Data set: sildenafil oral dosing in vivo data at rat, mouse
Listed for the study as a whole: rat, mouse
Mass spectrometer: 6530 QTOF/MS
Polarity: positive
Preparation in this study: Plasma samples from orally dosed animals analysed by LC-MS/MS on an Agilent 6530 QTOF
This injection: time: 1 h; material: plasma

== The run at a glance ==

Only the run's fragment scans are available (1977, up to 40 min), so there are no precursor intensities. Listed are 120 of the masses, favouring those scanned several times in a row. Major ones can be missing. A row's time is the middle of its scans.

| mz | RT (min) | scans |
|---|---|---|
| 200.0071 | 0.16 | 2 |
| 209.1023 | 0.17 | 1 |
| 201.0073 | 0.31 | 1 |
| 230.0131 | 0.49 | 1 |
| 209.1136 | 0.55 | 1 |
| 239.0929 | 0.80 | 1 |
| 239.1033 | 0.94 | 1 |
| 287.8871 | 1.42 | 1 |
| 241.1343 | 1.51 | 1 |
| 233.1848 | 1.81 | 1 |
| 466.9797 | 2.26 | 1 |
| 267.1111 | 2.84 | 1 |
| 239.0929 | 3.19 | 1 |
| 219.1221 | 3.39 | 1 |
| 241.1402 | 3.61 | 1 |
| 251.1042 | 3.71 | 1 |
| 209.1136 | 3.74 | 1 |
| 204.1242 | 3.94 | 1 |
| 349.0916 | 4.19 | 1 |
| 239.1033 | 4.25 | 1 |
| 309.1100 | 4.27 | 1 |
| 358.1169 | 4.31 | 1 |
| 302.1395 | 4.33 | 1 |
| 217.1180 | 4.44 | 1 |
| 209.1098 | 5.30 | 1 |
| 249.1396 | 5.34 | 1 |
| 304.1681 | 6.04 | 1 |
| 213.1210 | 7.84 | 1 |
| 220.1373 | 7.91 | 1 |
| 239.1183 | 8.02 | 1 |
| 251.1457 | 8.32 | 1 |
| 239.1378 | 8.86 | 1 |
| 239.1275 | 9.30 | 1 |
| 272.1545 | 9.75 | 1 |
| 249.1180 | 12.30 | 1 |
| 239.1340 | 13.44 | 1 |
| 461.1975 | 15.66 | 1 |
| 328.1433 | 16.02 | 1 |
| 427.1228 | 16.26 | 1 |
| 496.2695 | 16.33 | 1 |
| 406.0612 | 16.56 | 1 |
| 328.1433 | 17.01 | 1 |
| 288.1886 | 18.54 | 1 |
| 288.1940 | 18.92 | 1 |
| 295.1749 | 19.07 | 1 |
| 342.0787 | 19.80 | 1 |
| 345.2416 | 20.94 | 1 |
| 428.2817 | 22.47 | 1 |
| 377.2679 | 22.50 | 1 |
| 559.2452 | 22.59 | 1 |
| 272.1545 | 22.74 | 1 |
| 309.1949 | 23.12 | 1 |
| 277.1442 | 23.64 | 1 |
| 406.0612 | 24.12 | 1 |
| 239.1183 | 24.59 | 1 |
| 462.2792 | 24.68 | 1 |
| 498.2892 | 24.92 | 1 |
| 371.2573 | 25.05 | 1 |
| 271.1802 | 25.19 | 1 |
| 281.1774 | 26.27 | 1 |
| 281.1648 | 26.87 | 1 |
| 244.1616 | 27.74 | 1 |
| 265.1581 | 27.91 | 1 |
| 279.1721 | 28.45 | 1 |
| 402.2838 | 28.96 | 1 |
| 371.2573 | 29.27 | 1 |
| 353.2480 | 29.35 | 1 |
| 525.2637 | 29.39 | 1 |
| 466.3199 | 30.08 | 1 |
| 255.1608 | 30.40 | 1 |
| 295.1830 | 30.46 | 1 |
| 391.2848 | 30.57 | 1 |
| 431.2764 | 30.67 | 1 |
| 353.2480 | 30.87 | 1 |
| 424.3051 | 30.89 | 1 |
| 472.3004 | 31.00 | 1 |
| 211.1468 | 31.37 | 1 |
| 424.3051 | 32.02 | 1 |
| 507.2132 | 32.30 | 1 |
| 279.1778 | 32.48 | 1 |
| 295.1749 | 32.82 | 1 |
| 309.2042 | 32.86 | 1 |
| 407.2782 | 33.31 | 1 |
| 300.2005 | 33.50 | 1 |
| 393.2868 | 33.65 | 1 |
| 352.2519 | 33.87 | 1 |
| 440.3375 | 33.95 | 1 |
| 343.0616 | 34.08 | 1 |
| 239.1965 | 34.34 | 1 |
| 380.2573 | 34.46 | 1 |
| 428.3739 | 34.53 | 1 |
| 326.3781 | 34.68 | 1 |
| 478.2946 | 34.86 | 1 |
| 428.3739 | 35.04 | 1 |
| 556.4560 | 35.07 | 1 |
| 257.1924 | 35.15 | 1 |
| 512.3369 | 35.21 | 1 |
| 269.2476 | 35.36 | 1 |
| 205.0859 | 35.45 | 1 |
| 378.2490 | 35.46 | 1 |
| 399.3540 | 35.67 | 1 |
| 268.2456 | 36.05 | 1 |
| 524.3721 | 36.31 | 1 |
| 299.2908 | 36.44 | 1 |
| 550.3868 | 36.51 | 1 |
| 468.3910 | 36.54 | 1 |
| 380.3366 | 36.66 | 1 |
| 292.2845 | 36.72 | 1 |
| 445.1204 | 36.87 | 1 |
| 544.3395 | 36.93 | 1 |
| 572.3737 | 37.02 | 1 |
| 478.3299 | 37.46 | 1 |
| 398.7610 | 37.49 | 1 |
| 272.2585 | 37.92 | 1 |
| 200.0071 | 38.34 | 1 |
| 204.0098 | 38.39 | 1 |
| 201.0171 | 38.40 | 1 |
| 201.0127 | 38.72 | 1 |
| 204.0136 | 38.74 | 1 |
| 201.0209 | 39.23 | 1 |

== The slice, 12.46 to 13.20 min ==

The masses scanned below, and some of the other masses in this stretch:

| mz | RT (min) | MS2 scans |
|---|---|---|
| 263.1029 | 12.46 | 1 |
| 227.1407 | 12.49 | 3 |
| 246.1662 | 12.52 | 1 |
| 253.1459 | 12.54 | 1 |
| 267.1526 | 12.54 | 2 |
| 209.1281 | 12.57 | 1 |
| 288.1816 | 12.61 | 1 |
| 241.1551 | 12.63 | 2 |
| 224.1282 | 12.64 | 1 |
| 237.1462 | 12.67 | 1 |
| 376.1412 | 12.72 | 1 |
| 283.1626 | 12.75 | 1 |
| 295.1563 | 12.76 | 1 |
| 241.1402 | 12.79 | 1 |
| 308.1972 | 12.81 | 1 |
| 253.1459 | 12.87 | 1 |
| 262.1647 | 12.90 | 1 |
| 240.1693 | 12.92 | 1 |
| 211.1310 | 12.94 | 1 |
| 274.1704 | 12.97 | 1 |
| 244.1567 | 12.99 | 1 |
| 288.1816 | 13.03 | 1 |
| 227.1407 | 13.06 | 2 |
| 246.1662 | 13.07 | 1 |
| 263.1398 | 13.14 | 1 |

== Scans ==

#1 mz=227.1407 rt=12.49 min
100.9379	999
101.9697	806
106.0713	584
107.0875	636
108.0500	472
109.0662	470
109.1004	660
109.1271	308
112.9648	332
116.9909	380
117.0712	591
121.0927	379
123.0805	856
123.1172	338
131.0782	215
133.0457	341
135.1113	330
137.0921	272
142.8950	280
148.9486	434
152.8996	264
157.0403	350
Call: Small ions: 123.1172 C9H15+. Formula: undetermined. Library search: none.

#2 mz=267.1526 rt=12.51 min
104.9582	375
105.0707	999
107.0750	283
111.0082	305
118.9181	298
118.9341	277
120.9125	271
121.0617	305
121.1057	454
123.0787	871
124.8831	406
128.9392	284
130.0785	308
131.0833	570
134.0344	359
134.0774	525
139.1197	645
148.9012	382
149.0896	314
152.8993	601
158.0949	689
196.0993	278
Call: The ion at 134.0774 would be the monomer if this is a proton-bound dimer. Small ions: 105.0707 C8H9+. Formula: undetermined. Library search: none.

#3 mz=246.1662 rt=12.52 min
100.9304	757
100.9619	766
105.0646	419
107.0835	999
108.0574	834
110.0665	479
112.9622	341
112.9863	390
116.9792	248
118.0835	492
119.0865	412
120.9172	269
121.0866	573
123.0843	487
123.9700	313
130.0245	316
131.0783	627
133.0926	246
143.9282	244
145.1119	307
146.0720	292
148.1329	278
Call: Small ions: 148.1329 C7H18NO2+, 121.0866 C5H13O3+. Formula: undetermined. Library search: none.

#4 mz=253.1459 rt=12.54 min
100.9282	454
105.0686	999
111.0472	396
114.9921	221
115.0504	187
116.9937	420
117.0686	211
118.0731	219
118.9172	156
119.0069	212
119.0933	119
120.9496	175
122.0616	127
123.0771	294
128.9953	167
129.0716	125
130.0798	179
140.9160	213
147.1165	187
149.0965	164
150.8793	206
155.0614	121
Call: Small ions: 147.1165 C11H15+. Formula: undetermined. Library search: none.

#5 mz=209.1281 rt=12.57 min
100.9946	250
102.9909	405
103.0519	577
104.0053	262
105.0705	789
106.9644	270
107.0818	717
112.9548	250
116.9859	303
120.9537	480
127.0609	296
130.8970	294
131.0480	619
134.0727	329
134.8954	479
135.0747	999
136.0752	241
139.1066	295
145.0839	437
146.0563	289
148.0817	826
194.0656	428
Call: Best ion formula, uncertain: C11H17N2O2+. This scan alone may not settle the call. Much of the strong signal is not assigned to this ion.

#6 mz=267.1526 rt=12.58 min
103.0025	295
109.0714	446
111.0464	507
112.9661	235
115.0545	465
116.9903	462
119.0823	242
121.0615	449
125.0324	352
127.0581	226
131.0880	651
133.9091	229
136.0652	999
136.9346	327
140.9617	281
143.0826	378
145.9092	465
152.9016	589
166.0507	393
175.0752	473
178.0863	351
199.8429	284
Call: Formula: undetermined. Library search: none.

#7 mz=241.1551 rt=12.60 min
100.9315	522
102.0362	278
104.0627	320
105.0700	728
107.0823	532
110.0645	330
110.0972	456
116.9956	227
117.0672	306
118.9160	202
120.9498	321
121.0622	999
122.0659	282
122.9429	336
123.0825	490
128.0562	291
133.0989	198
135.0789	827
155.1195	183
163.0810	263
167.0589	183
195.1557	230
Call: Best ion formula, uncertain: C12H21N2O3+. Much of the strong signal is not assigned to this ion.

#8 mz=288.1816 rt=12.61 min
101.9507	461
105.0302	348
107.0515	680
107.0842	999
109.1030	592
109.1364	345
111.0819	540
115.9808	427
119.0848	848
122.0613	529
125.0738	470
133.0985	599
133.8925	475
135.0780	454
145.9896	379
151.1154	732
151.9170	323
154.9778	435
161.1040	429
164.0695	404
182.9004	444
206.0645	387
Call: Best ion formula, uncertain: C14H26NO5+. The call may need more than this one scan. Much of the strong signal is not assigned to this ion.

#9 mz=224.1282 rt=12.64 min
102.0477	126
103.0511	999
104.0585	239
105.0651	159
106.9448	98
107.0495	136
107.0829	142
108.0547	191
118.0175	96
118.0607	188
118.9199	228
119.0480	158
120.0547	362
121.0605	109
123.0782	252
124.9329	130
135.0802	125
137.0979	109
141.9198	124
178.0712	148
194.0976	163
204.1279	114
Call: Best ion formula, uncertain: C12H18NO3+. Much of the strong signal is not assigned to this ion.

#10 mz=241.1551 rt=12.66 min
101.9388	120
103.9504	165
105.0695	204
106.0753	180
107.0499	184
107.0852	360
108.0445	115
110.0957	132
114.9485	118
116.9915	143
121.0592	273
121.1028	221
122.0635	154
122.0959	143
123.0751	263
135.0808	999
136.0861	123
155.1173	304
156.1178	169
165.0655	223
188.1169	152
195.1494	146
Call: Ion formula C12H21N2O3+; adduct and structure open.
Assigned peaks:
195.1494: C11H19N2O+ (CH2O2 lost)
155.1173: C8H15N2O+ (C4H6O2 lost)
135.0808: C9H11O+
122.0959: C8H12N+
110.0957: C7H12N+
108.0445: C6H6NO+
107.0852: C8H11+
107.0499: C7H7O+
105.0695: C8H9+

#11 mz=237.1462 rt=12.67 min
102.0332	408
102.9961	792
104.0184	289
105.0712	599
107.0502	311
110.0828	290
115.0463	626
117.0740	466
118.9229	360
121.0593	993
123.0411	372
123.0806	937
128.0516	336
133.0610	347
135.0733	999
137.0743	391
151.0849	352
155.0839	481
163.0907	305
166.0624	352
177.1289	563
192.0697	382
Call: Formula: undetermined. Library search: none.

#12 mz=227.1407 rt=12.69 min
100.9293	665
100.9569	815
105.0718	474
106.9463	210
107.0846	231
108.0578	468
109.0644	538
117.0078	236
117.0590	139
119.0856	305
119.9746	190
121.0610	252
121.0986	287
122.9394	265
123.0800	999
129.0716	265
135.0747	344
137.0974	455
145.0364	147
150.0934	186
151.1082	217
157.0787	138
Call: Small ions: 119.0856 C9H11+. Formula: undetermined. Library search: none.

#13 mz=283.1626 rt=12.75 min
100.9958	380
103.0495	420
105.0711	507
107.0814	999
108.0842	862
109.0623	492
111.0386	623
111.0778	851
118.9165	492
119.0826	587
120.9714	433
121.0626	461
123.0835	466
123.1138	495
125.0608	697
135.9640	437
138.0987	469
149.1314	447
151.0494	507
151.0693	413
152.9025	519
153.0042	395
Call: Small ions: 107.0814 C3H11N2O2+, 103.0495 C3H7N2O2+. Formula: undetermined. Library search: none.

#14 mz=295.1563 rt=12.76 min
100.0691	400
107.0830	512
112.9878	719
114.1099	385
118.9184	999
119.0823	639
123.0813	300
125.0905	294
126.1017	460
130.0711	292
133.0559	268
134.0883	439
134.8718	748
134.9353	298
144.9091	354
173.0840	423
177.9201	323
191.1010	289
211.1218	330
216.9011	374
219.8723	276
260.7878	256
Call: Formula: undetermined. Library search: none.

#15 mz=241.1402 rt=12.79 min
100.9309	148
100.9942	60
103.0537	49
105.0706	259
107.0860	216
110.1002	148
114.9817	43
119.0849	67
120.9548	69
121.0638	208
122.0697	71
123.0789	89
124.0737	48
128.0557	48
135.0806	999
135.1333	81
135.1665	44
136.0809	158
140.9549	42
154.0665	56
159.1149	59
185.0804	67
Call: Formula: undetermined. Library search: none.

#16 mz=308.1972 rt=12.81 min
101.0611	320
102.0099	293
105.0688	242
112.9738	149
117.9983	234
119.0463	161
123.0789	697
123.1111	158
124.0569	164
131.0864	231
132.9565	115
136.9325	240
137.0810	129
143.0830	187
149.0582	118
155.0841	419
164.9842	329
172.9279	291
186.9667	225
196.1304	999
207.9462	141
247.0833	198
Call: Best ion formula, uncertain: C16H26N3O3+. This scan alone may not settle the call. Much of the strong signal is not assigned to this ion.

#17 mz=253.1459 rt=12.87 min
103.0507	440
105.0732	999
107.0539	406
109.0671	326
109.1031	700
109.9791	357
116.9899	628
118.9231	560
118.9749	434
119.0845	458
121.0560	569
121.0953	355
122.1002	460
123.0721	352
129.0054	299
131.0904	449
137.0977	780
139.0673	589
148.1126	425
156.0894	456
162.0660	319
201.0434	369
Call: Small ions: 148.1126 C10H14N+. Formula: undetermined. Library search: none.

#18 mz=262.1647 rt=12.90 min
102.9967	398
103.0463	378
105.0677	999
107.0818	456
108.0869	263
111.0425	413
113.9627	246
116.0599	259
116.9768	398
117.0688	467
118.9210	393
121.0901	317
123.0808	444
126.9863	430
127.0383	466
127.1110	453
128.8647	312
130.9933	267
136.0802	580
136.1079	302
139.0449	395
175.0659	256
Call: Formula: undetermined. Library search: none.

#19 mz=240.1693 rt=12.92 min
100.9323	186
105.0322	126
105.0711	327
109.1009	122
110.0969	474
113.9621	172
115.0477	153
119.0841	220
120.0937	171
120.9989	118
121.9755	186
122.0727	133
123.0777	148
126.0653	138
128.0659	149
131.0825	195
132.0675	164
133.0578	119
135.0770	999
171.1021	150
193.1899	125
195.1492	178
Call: Small ions: 110.0969 C7H12N+, 109.1009 C8H13+. Formula: undetermined. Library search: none.

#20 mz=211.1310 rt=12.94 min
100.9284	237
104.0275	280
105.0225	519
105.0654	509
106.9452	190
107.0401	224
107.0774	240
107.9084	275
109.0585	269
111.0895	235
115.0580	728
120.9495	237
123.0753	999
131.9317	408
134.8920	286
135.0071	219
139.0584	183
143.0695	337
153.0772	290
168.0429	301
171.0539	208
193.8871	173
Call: Mass differences fit C5H8 to 143.0695. Formula: undetermined. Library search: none.

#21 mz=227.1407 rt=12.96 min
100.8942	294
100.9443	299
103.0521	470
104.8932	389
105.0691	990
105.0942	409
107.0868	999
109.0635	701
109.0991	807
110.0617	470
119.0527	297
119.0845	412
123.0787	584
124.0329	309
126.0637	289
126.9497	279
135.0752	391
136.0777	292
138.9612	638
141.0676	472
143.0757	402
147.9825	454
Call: Mass differences fit C3H9NO2 to 136.0777. Formula: undetermined. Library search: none.

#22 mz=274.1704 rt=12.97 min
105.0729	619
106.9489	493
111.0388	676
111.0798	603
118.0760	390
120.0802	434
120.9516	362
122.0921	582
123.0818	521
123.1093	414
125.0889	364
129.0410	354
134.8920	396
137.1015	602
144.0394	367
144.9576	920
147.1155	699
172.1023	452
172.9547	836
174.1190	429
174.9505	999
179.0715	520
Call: Formula: undetermined. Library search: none.

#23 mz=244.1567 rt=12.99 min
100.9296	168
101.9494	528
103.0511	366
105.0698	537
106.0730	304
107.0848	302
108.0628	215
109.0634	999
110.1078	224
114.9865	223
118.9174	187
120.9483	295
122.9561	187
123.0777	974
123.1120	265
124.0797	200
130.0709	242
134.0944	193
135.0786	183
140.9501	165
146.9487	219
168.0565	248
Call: Formula: undetermined. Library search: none.

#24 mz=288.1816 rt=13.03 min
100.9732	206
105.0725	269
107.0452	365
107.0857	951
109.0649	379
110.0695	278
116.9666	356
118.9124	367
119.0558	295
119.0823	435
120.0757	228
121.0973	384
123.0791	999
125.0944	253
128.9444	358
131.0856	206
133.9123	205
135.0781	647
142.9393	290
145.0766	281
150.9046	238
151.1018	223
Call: Best ion formula, uncertain: C14H26NO5+. This scan alone may not settle the call. Much of the strong signal is not assigned to this ion.

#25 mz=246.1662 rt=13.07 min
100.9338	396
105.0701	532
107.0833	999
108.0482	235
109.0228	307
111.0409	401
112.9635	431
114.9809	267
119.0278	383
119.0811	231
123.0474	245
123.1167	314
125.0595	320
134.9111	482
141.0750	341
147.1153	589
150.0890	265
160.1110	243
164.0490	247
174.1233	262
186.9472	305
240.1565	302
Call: Formula: undetermined. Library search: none.

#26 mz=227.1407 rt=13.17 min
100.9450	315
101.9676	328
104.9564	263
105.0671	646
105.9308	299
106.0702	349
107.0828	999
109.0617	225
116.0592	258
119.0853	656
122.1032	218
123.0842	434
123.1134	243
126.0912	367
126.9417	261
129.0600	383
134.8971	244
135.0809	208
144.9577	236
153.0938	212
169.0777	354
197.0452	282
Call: Small ions: 135.0809 C9H11O+, 119.0853 C9H11+. Formula: undetermined. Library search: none.

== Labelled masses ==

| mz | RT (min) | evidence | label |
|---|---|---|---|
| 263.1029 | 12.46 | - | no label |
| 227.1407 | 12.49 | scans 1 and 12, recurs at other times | no label (perhaps background, or a peak's tail) |
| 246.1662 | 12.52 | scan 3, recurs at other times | no label (perhaps background, or a peak's tail) |
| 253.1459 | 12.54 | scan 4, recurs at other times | no label (perhaps background, or a peak's tail) |
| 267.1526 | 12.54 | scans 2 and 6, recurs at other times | no label (perhaps background, or a peak's tail) |
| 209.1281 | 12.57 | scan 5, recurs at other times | tentatively C11H17N2O2+ (the spectrum may be mixed) (perhaps background, or a peak's tail) |
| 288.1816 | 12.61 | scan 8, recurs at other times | tentatively C14H26NO5+ (the spectrum may be mixed) (perhaps background, or a peak's tail) |
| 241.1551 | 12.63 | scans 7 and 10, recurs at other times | tentatively C12H21N2O3+ (the spectrum may be mixed) (perhaps background, or a peak's tail) |
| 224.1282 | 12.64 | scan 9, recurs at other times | tentatively C12H18NO3+ (the spectrum may be mixed) (perhaps background, or a peak's tail) |
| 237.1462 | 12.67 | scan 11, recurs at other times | no label (perhaps background, or a peak's tail) |
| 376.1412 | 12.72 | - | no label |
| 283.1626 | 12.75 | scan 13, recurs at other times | no label (perhaps background, or a peak's tail) |
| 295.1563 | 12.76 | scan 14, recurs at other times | no label (perhaps background, or a peak's tail) |
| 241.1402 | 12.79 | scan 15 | no label |
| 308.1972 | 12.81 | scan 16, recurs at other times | tentatively C16H26N3O3+ (the spectrum may be mixed) (perhaps background, or a peak's tail) |
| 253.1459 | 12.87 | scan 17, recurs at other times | no label (perhaps background, or a peak's tail) |
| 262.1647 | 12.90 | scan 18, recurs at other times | no label (perhaps background, or a peak's tail) |
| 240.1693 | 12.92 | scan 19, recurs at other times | no label (perhaps background, or a peak's tail) |
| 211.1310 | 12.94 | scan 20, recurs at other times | no label (perhaps background, or a peak's tail) |
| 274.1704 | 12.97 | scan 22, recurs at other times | no label (perhaps background, or a peak's tail) |
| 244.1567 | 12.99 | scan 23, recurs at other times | no label (perhaps background, or a peak's tail) |
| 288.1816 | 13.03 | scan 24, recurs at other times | tentatively C14H26NO5+ (the spectrum may be mixed) (perhaps background, or a peak's tail) |
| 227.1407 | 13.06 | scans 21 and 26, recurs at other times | no label (perhaps background, or a peak's tail) |
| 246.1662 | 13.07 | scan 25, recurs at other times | no label (perhaps background, or a peak's tail) |
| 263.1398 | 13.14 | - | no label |